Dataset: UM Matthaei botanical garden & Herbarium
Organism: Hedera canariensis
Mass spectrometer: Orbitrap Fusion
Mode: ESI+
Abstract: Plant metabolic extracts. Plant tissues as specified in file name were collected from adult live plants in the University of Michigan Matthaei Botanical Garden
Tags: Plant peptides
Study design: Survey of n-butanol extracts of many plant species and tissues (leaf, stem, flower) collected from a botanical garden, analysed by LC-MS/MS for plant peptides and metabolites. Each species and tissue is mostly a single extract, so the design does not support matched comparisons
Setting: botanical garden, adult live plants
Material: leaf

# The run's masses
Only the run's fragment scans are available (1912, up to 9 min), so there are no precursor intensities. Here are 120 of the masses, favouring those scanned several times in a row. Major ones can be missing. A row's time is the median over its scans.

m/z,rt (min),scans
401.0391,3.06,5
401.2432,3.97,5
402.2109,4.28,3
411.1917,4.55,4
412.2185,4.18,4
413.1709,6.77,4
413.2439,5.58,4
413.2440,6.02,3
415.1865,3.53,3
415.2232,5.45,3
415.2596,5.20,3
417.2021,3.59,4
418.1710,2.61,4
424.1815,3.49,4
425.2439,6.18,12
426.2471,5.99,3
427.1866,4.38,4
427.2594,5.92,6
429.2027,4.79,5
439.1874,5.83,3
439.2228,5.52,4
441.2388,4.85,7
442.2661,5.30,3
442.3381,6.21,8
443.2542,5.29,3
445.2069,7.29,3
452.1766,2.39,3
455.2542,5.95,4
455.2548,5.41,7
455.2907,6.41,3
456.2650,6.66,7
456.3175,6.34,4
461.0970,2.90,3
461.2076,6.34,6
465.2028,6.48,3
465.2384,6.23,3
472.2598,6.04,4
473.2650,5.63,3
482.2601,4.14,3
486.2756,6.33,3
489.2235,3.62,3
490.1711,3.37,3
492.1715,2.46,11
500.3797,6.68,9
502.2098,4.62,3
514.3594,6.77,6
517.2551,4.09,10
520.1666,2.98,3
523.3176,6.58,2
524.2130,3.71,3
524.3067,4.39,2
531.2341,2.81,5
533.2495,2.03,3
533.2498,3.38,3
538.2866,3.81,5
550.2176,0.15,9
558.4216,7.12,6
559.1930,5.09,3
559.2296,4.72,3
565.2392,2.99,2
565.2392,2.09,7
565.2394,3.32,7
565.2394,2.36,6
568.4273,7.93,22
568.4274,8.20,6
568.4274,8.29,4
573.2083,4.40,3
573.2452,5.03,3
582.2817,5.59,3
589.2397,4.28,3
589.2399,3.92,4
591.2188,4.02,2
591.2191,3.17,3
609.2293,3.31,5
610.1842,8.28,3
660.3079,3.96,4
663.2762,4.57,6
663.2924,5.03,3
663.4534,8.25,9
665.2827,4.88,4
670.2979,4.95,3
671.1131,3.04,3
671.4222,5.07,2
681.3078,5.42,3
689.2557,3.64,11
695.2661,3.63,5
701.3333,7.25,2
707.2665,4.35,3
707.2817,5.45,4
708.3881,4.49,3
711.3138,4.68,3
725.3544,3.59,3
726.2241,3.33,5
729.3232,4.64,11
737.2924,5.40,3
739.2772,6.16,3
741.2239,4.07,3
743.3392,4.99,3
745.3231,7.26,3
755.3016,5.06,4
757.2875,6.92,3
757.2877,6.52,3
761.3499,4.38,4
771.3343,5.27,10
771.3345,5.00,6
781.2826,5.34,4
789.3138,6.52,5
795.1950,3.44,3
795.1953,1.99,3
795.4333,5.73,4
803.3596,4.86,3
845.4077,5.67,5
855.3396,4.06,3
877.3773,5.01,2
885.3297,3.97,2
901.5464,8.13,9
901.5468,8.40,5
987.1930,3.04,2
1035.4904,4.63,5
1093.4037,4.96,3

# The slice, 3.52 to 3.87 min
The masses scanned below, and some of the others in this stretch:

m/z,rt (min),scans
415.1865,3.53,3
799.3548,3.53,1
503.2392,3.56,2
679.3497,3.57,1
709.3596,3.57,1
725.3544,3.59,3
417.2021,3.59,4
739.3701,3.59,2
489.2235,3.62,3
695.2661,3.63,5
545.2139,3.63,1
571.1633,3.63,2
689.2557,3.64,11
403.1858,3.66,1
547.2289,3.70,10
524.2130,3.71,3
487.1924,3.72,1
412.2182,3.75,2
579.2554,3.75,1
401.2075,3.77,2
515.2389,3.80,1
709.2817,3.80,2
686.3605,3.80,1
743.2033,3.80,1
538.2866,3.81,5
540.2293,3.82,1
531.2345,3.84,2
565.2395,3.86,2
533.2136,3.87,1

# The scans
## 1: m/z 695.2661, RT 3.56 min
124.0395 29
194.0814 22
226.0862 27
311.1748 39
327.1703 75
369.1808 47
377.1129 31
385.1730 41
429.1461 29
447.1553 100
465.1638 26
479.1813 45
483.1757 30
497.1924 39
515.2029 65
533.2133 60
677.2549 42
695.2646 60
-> C31H38F3N6O9+ fits the precursor's mass; [M+H]+ of C31H37F3N6O9. Structure not assigned.
Assigned peaks: 124.0395 C6H6NO2+; 194.0814 C10H12NO3+; 226.0862 C14H12NO2+; 311.1748 C19H23N2O2+; 327.1703 C19H23N2O3+; 369.1808 C21H25N2O4+; 447.1553 C25H23N2O6+; 479.1813 C26H27N2O7+; 533.2133 C25H28F3N6O4+; 677.2549 C31H36F3N6O8+ loss of H2O; 695.2646 C31H38F3N6O9+ (precursor)

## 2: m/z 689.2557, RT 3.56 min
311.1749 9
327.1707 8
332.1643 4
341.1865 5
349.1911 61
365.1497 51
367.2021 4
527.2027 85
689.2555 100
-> Precursor loses C6H10O5 to 527.2027, C12H20O10 to 365.1497. Tentative formulas, best first: C33H41N2O14+ 0.20. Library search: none.

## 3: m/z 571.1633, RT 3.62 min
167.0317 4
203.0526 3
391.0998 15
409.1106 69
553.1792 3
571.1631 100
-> Likely formula C23H32O15 ([M+Na]+, ion C23H32NaO15+).
Assigned peaks: 167.0317 C6H8NaO4+; 203.0526 C6H12NaO6+; 391.0998 C17H20NaO9+; 409.1106 C17H22NaO10+; 571.1631 C23H32NaO15+ (precursor)
Ranked candidates for C23H32O15 [M+Na]+: Sibiricose A6, COc1cc(C=CC(=O)OC2C(O)C(CO)OC2(CO)OC2OC(CO)C(O)C(O)C2O)cc(OC)c1O (13%); Sibiricose A1, COc1cc(C=CC(=O)OCC2OC(OC3(CO)OC(CO)C(O)C3O)C(O)C(O)C2O)cc(OC)c1O (4%); none of these (83%)

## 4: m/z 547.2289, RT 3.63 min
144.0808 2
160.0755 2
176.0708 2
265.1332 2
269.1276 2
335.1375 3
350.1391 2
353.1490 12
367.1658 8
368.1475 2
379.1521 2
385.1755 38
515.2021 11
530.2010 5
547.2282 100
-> Likely formula C27H34N2O10 ([M+H]+, ion C27H35N2O10+).
Assigned peaks: 144.0808 C10H10N+; 160.0755 C10H10NO+; 176.0708 C10H10NO2+; 265.1332 C17H17N2O+; 350.1391 C21H20NO4+; 353.1490 C20H21N2O4+; 367.1658 C21H23N2O4+; 385.1755 C21H25N2O5+; 515.2021 C26H31N2O9+ loss of CH4O; 530.2010 C27H32NO10+ loss of NH3; 547.2282 C27H35N2O10+ (precursor)
Ranked candidates for C27H34N2O10 [M+H]+: C=CC1C(OC2OC(CO)C(O)C(O)C2O)OC=C(C(=O)OC)C1CC1NCCc2c1[nH]c1ccc(O)cc21 (21%); none of these (79%)

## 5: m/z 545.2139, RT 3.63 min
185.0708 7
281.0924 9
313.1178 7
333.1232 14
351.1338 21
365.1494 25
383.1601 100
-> Precursor loses C6H10O5 to 383.1601, C6H12O6 to 365.1494. Tentative formulas, best first: C27H33N2O10+ 0.17; C28H37N2O5S2+ 0.16. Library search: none.

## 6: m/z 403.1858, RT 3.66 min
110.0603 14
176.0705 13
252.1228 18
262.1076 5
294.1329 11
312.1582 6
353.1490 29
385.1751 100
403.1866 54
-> Precursor loses H2O to 385.1751. Low-mass fragments fit 110.0603 C6H8NO+. Formula: undetermined. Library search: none.

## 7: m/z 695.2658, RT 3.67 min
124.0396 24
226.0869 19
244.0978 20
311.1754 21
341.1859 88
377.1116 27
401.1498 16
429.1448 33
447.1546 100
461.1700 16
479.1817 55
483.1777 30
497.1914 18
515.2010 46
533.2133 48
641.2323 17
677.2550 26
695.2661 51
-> Formula C31H37F3N6O9 ([M+H]+), rings plus double bonds: 15. No structure assigned.
Assigned peaks: 311.1754 C19H23N2O2+; 341.1859 C20H25N2O3+; 447.1546 C25H23N2O6+; 533.2133 C25H28F3N6O4+; 641.2323 C31H32F3N6O6+ loss of 3 H2O; 677.2550 C31H36F3N6O8+ loss of H2O; 695.2661 C31H38F3N6O9+ (precursor)

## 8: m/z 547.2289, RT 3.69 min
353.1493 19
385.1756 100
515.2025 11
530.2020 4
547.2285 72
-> Composition C27H35N2O10+; not identified further. Class: Indoles and derivatives.
Assigned peaks: 353.1493 C20H21N2O4+; 385.1756 C21H25N2O5+; 515.2025 C26H31N2O9+ loss of CH4O; 530.2020 C27H32NO10+ loss of NH3; 547.2285 C27H35N2O10+ (precursor)

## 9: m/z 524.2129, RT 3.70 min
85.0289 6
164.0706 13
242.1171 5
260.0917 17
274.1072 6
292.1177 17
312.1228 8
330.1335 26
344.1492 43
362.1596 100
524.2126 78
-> Composition C25H34NO11+; not identified further. Class: Prenol lipids.
Assigned peaks: 85.0289 C4H5O2+; 164.0706 C9H10NO2+; 242.1171 C15H16NO2+; 260.0917 C14H14NO4+; 274.1072 C15H16NO4+; 292.1177 C15H18NO5+; 312.1228 C18H18NO4+; 330.1335 C18H20NO5+; 344.1492 C19H22NO5+; 362.1596 C19H24NO6+; 524.2126 C25H34NO11+ (precursor)

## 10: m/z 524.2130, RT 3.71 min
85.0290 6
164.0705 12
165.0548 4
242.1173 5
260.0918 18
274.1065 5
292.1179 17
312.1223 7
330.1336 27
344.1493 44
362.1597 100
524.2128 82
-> Composition C25H34NO11+; not identified further.
Assigned peaks: 85.0290 C4H5O2+; 164.0705 C9H10NO2+; 165.0548 C9H9O3+; 242.1173 C15H16NO2+; 260.0918 C14H14NO4+; 292.1179 C15H18NO5+; 330.1336 C18H20NO5+; 344.1493 C19H22NO5+; 362.1597 C19H24NO6+; 524.2128 C25H34NO11+ (precursor)

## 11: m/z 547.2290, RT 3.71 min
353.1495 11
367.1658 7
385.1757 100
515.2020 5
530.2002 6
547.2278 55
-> Composition C27H35N2O10+; not identified further.
Assigned peaks: 353.1495 C20H21N2O4+; 367.1658 C21H23N2O4+; 385.1757 C21H25N2O5+; 515.2020 C26H31N2O9+ loss of CH4O; 547.2278 C27H35N2O10+ (precursor)

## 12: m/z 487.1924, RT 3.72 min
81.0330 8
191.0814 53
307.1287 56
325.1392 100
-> Composition C21H31N2O11+; not identified further.
Assigned peaks: 81.0330 C5H5O+; 191.0814 C10H11N2O2+; 307.1287 C15H19N2O5+; 325.1392 C15H21N2O6+

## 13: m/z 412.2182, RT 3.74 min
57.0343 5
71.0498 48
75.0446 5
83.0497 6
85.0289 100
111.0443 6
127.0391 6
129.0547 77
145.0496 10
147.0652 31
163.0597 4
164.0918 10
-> Likely formula C17H30O10 ([M+NH4]+, ion C17H34NO10+).
Assigned peaks: 57.0343 C3H5O+; 71.0498 C4H7O+; 75.0446 C3H7O2+; 83.0497 C5H7O+; 85.0289 C4H5O2+; 111.0443 C6H7O2+; 127.0391 C6H7O3+; 129.0547 C6H9O3+; 145.0496 C6H9O4+; 147.0652 C6H11O4+; 163.0597 C6H11O5+; 164.0918 C6H14NO4+
Ranked candidates for C17H30O10 [M+NH4]+: C=C(C)CCOC1OC(COC2OC(C)C(O)C(O)C2O)C(O)C(O)C1O (in silico) (11%); C=CC(C)(C)OC1OC(COC2OC(C)C(O)C(O)C2O)C(O)C(O)C1O (6%); C=C(C)CCOC1OC(CO)C(O)C(O)C1OC1OC(C)C(O)C(O)C1O (in silico) (4%); none of these (79%)

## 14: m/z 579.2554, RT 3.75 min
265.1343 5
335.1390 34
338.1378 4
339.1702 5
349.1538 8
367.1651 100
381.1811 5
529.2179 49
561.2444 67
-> Best ion formula, uncertain: C28H39N2O11+.
Assigned peaks: 265.1343 C17H17N2O+; 339.1702 C20H23N2O3+; 367.1651 C21H23N2O4+; 381.1811 C22H25N2O4+; 529.2179 C27H33N2O9+; 561.2444 C28H37N2O10+ loss of H2O

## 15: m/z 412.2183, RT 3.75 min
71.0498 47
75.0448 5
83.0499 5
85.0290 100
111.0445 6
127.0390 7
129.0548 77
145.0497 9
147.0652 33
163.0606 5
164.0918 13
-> Likely formula C17H30O10 ([M+NH4]+, ion C17H34NO10+).
Assigned peaks: 71.0498 C4H7O+; 75.0448 C3H7O2+; 83.0499 C5H7O+; 85.0290 C4H5O2+; 111.0445 C6H7O2+; 127.0390 C6H7O3+; 129.0548 C6H9O3+; 145.0497 C6H9O4+; 147.0652 C6H11O4+; 163.0606 C6H11O5+; 164.0918 C6H14NO4+
Ranked candidates for C17H30O10 [M+NH4]+: C=C(C)CCOC1OC(COC2OC(C)C(O)C(O)C2O)C(O)C(O)C1O (in silico) (11%); C=CC(C)(C)OC1OC(COC2OC(C)C(O)C(O)C2O)C(O)C(O)C1O (6%); C=C(C)CCOC1OC(CO)C(O)C(O)C1OC1OC(C)C(O)C(O)C1O (in silico) (4%); none of these (79%)

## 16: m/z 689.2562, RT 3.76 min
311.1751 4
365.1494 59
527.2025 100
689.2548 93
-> Precursor loses C6H10O5 to 527.2025, C12H20O10 to 365.1494. Tentative formulas, best first: C33H41N2O14+ 0.29. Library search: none.

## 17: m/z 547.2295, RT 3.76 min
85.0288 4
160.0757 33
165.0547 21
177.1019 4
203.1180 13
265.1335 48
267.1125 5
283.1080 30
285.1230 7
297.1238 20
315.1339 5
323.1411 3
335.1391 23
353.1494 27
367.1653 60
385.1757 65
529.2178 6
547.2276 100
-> Likely formula C27H34N2O10 ([M+H]+, ion C27H35N2O10+).
Assigned peaks: 85.0288 C4H5O2+; 160.0757 C10H10NO+; 165.0547 C9H9O3+; 177.1019 C10H13N2O+; 203.1180 C12H15N2O+; 265.1335 C17H17N2O+; 267.1125 C16H15N2O2+; 283.1080 C16H15N2O3+; 285.1230 C16H17N2O3+; 297.1238 C17H17N2O3+; 315.1339 C17H19N2O4+; 335.1391 C20H19N2O3+; 353.1494 C20H21N2O4+; 367.1653 C21H23N2O4+; 385.1757 C21H25N2O5+; 529.2178 C27H33N2O9+ loss of H2O; 547.2276 C27H35N2O10+ (precursor)

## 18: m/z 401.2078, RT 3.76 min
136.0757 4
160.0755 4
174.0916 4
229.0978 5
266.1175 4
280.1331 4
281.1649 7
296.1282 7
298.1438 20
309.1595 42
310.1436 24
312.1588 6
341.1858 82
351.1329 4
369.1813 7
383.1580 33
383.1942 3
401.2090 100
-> Likely formula C22H28N2O5 ([M+H]+, ion C22H29N2O5+).
Assigned peaks: 136.0757 C8H10NO+; 160.0755 C10H10NO+; 174.0916 C11H12NO+; 229.0978 C13H13N2O2+; 266.1175 C17H16NO2+; 280.1331 C18H18NO2+; 281.1649 C18H21N2O+; 296.1282 C18H18NO3+; 298.1438 C18H20NO3+; 309.1595 C19H21N2O2+ loss of C3H8O3; 310.1436 C19H20NO3+ loss of C3H9NO2; 312.1588 C19H22NO3+ loss of C3H7NO2; 341.1858 C20H25N2O3+ loss of C2H4O2; 369.1813 C21H25N2O4+ loss of CH4O; 401.2090 C22H29N2O5+ (precursor)

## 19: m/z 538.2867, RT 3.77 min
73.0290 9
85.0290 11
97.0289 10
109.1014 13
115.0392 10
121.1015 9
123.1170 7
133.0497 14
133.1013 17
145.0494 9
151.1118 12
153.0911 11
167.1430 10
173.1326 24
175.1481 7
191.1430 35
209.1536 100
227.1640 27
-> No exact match. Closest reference: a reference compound, CC1CCC2(O1)C(C)(C)CC(OC1OC(COC3OCC(O)(CO)C3O)C(O)C(O)C1O)CC2(C)O ([M+NH4]+ 540.3015), shifted by -2.0157 (-H2). Likely C24H40O12, observed as [M+NH4]+. Treat the relationship as a lead only.
Assigned peaks: 73.0290 C3H5O2+; 85.0290 C4H5O2+; 97.0289 C5H5O2+; 109.1014 C8H13+; 115.0392 C5H7O3+; 121.1015 C9H13+; 123.1170 C9H15+; 133.0497 C5H9O4+; 133.1013 C10H13+; 145.0494 C6H9O4+; 153.0911 C9H13O2+; 173.1326 C13H17+; 175.1481 C13H19+; 191.1430 C13H19O+; 209.1536 C13H21O2+; 227.1640 C13H23O3+

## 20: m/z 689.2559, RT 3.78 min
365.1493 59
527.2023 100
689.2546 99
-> Precursor loses C6H10O5 to 527.2023, C12H20O10 to 365.1493. Formula: undetermined. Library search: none.

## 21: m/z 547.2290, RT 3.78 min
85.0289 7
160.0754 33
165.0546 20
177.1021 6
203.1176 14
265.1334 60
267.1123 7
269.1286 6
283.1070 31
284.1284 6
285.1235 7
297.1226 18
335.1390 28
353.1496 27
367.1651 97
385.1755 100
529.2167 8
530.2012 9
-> Precursor loses C6H10O5 to 385.1755, C6H12O6 to 367.1651. Low-mass fragments fit 160.0754 C10H10NO+, 85.0289 C4H5O2+. Formula: undetermined. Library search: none.

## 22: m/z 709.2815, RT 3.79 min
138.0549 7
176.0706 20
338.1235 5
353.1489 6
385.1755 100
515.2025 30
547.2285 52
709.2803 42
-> Best ion formula, uncertain: C33H45N2O15+.
Assigned peaks: 138.0549 C7H8NO2+; 176.0706 C10H10NO2+; 338.1235 C16H20NO7+; 353.1489 C20H21N2O4+; 385.1755 C21H25N2O5+; 515.2025 C26H31N2O9+; 547.2285 C27H35N2O10+; 709.2803 C33H45N2O15+ (precursor)

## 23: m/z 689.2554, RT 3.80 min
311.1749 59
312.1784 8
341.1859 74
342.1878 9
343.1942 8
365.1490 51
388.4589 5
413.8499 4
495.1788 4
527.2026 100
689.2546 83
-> Best ion formula, uncertain: C36H42NaO12+. This ion alone may not settle the call.

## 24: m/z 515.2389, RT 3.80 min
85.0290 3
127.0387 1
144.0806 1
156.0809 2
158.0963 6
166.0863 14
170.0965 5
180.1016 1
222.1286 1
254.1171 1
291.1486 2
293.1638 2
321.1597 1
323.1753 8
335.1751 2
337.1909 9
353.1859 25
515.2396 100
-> Tentatively CC=C1CN2C3CC1C(COC1OC(CO)C(O)C(O)C1O)(C(=O)OC)C2Cc1c3[nH]c2ccccc12 or a related isomer (C27H34N2O8, [M+H]+).
Assigned peaks: 85.0290 C4H5O2+; 127.0387 C6H7O3+; 144.0806 C10H10N+; 156.0809 C11H10N+; 158.0963 C11H12N+; 166.0863 C9H12NO2+; 170.0965 C12H12N+; 180.1016 C10H14NO2+; 222.1286 C16H16N+; 254.1171 C16H16NO2+; 291.1486 C19H19N2O+; 321.1597 C20H21N2O2+; 323.1753 C20H23N2O2+; 335.1751 C21H23N2O2+; 337.1909 C21H25N2O2+; 353.1859 C21H25N2O3+; 515.2396 C27H35N2O8+ (precursor)

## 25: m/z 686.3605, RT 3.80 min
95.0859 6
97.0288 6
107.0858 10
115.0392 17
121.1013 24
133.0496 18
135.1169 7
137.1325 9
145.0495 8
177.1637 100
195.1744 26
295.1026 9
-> Likely formula C30H52O16 ([M+NH4]+, ion C30H56NO16+).
Assigned peaks: 95.0859 C7H11+; 97.0288 C5H5O2+; 107.0858 C8H11+; 115.0392 C5H7O3+; 121.1013 C9H13+; 133.0496 C5H9O4+; 135.1169 C10H15+; 137.1325 C10H17+; 145.0495 C6H9O4+; 177.1637 C13H21+; 195.1744 C13H23O+; 295.1026 C11H19O9+

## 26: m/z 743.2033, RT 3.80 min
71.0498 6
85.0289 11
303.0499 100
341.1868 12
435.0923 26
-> Composition C32H39O20+; not identified further. Class: Flavonoids.
Assigned peaks: 71.0498 C4H7O+; 85.0289 C4H5O2+; 303.0499 C15H11O7+; 435.0923 C20H19O11+

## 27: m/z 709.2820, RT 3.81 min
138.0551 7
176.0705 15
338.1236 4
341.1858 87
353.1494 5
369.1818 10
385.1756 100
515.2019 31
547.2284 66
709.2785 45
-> Best ion formula, uncertain: C33H45N2O15+.
Assigned peaks: 138.0551 C7H8NO2+; 176.0705 C10H10NO2+; 338.1236 C16H20NO7+; 341.1858 C20H25N2O3+; 353.1494 C20H21N2O4+; 369.1818 C21H25N2O4+; 385.1756 C21H25N2O5+; 515.2019 C26H31N2O9+; 547.2284 C27H35N2O10+; 709.2785 C33H45N2O15+ (precursor)

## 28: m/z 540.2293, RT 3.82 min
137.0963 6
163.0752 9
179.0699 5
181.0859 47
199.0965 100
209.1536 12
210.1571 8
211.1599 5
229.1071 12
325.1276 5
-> Likely formula C22H34O14 ([M+NH4]+, ion C22H38NO14+).
Assigned peaks: 137.0963 C9H13O+; 163.0752 C10H11O2+; 179.0699 C10H11O3+; 181.0859 C10H13O3+; 199.0965 C10H15O4+; 209.1536 C13H21O2+; 229.1071 C11H17O5+
Ranked candidates for C22H34O14 [M+NH4]+: CC1CCC2C(C(=O)OC3OC(CO)C(O)C(O)C3O)=COC(OC3OC(CO)C(O)C(O)C3O)C12 (16%); CC1CCC2C(C(=O)O)=COC(OC3OC(COC4OC(CO)C(O)C(O)C4O)C(O)C(O)C3O)C12 (11%); none of these (73%)

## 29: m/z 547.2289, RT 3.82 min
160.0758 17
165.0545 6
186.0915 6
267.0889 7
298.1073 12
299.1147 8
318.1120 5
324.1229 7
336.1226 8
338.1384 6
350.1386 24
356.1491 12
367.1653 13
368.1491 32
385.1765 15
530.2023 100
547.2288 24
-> Composition C27H35N2O10+; not identified further.
Assigned peaks: 160.0758 C10H10NO+; 165.0545 C9H9O3+; 186.0915 C12H12NO+; 298.1073 C17H16NO4+; 324.1229 C19H18NO4+; 336.1226 C20H18NO4+; 338.1384 C20H20NO4+; 350.1386 C21H20NO4+; 356.1491 C20H22NO5+; 367.1653 C21H23N2O4+; 368.1491 C21H22NO5+; 385.1765 C21H25N2O5+; 530.2023 C27H32NO10+ loss of NH3; 547.2288 C27H35N2O10+ (precursor)

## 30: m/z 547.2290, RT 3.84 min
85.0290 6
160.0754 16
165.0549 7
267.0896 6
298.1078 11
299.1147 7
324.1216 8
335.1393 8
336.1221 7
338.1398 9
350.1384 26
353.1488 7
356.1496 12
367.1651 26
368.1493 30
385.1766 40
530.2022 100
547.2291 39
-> Tentatively C=CC1C(OC2OC(CO)C(O)C(O)C2O)OC=C(C(=O)OC)C1CC1NCCc2c1[nH]c1ccc(O)cc21 or a related isomer (C27H34N2O10, [M+H]+).
Assigned peaks: 85.0290 C4H5O2+; 160.0754 C10H10NO+; 165.0549 C9H9O3+; 298.1078 C17H16NO4+; 335.1393 C20H19N2O3+; 338.1398 C20H20NO4+; 350.1384 C21H20NO4+; 356.1496 C20H22NO5+; 367.1651 C21H23N2O4+; 368.1493 C21H22NO5+; 385.1766 C21H25N2O5+; 530.2022 C27H32NO10+ loss of NH3; 547.2291 C27H35N2O10+ (precursor)
Ranked candidates for C27H34N2O10 [M+H]+: C=CC1C(OC2OC(CO)C(O)C(O)C2O)OC=C(C(=O)OC)C1CC1NCCc2c1[nH]c1ccc(O)cc21 (20%); C=CC1C(OC2OC(CO)C(O)C(O)C2O)OC=C(C(=O)OC)C1CC1NCCc2c1[nH]c1c(O)cccc21 (in silico) (3%); none of these (77%)

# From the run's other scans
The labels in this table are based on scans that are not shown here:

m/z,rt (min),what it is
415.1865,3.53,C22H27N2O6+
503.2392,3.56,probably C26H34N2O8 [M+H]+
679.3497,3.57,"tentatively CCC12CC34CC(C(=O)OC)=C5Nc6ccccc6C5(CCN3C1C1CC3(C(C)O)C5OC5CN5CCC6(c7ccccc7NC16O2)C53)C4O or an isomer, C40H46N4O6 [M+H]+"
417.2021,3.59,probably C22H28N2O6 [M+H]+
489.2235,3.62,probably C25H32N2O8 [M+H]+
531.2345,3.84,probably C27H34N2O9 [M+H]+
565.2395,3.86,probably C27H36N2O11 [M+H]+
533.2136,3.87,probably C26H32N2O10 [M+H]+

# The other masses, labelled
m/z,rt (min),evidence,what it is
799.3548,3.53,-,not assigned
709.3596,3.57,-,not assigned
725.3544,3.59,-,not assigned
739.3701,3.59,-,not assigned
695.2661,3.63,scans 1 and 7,probably C31H37F3N6O9 [M+H]+
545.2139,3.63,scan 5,not assigned
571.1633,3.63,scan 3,probably C23H32O15 [M+Na]+
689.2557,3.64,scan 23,tentatively C36H42NaO12+
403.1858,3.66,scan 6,not assigned
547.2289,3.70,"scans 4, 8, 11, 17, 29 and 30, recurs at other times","tentatively C=CC1C(OC2OC(CO)C(O)C(O)C2O)OC=C(C(=O)OC)C1CC1NCCc2c1[nH]c1ccc(O)cc21 or an isomer, C27H34N2O10 [M+H]+ (perhaps background, or a peak's tail)"
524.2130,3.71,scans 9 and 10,C25H34NO11+
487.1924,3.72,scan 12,C21H31N2O11+
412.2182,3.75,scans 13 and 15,probably C17H30O10 [M+NH4]+
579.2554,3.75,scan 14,tentatively C28H39N2O11+
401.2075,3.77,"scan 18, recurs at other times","probably C22H28N2O5 [M+H]+ (perhaps background, or a peak's tail)"
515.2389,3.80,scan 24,"tentatively CC=C1CN2C3CC1C(COC1OC(CO)C(O)C(O)C1O)(C(=O)OC)C2Cc1c3[nH]c2ccccc12 or an isomer, C27H34N2O8 [M+H]+"
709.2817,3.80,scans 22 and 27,tentatively C33H45N2O15+
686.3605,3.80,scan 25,probably C30H52O16 [M+NH4]+
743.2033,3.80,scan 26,C32H39O20+
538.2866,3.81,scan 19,probably C24H40O12 [M+NH4]+
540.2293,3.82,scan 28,probably C22H34O14 [M+NH4]+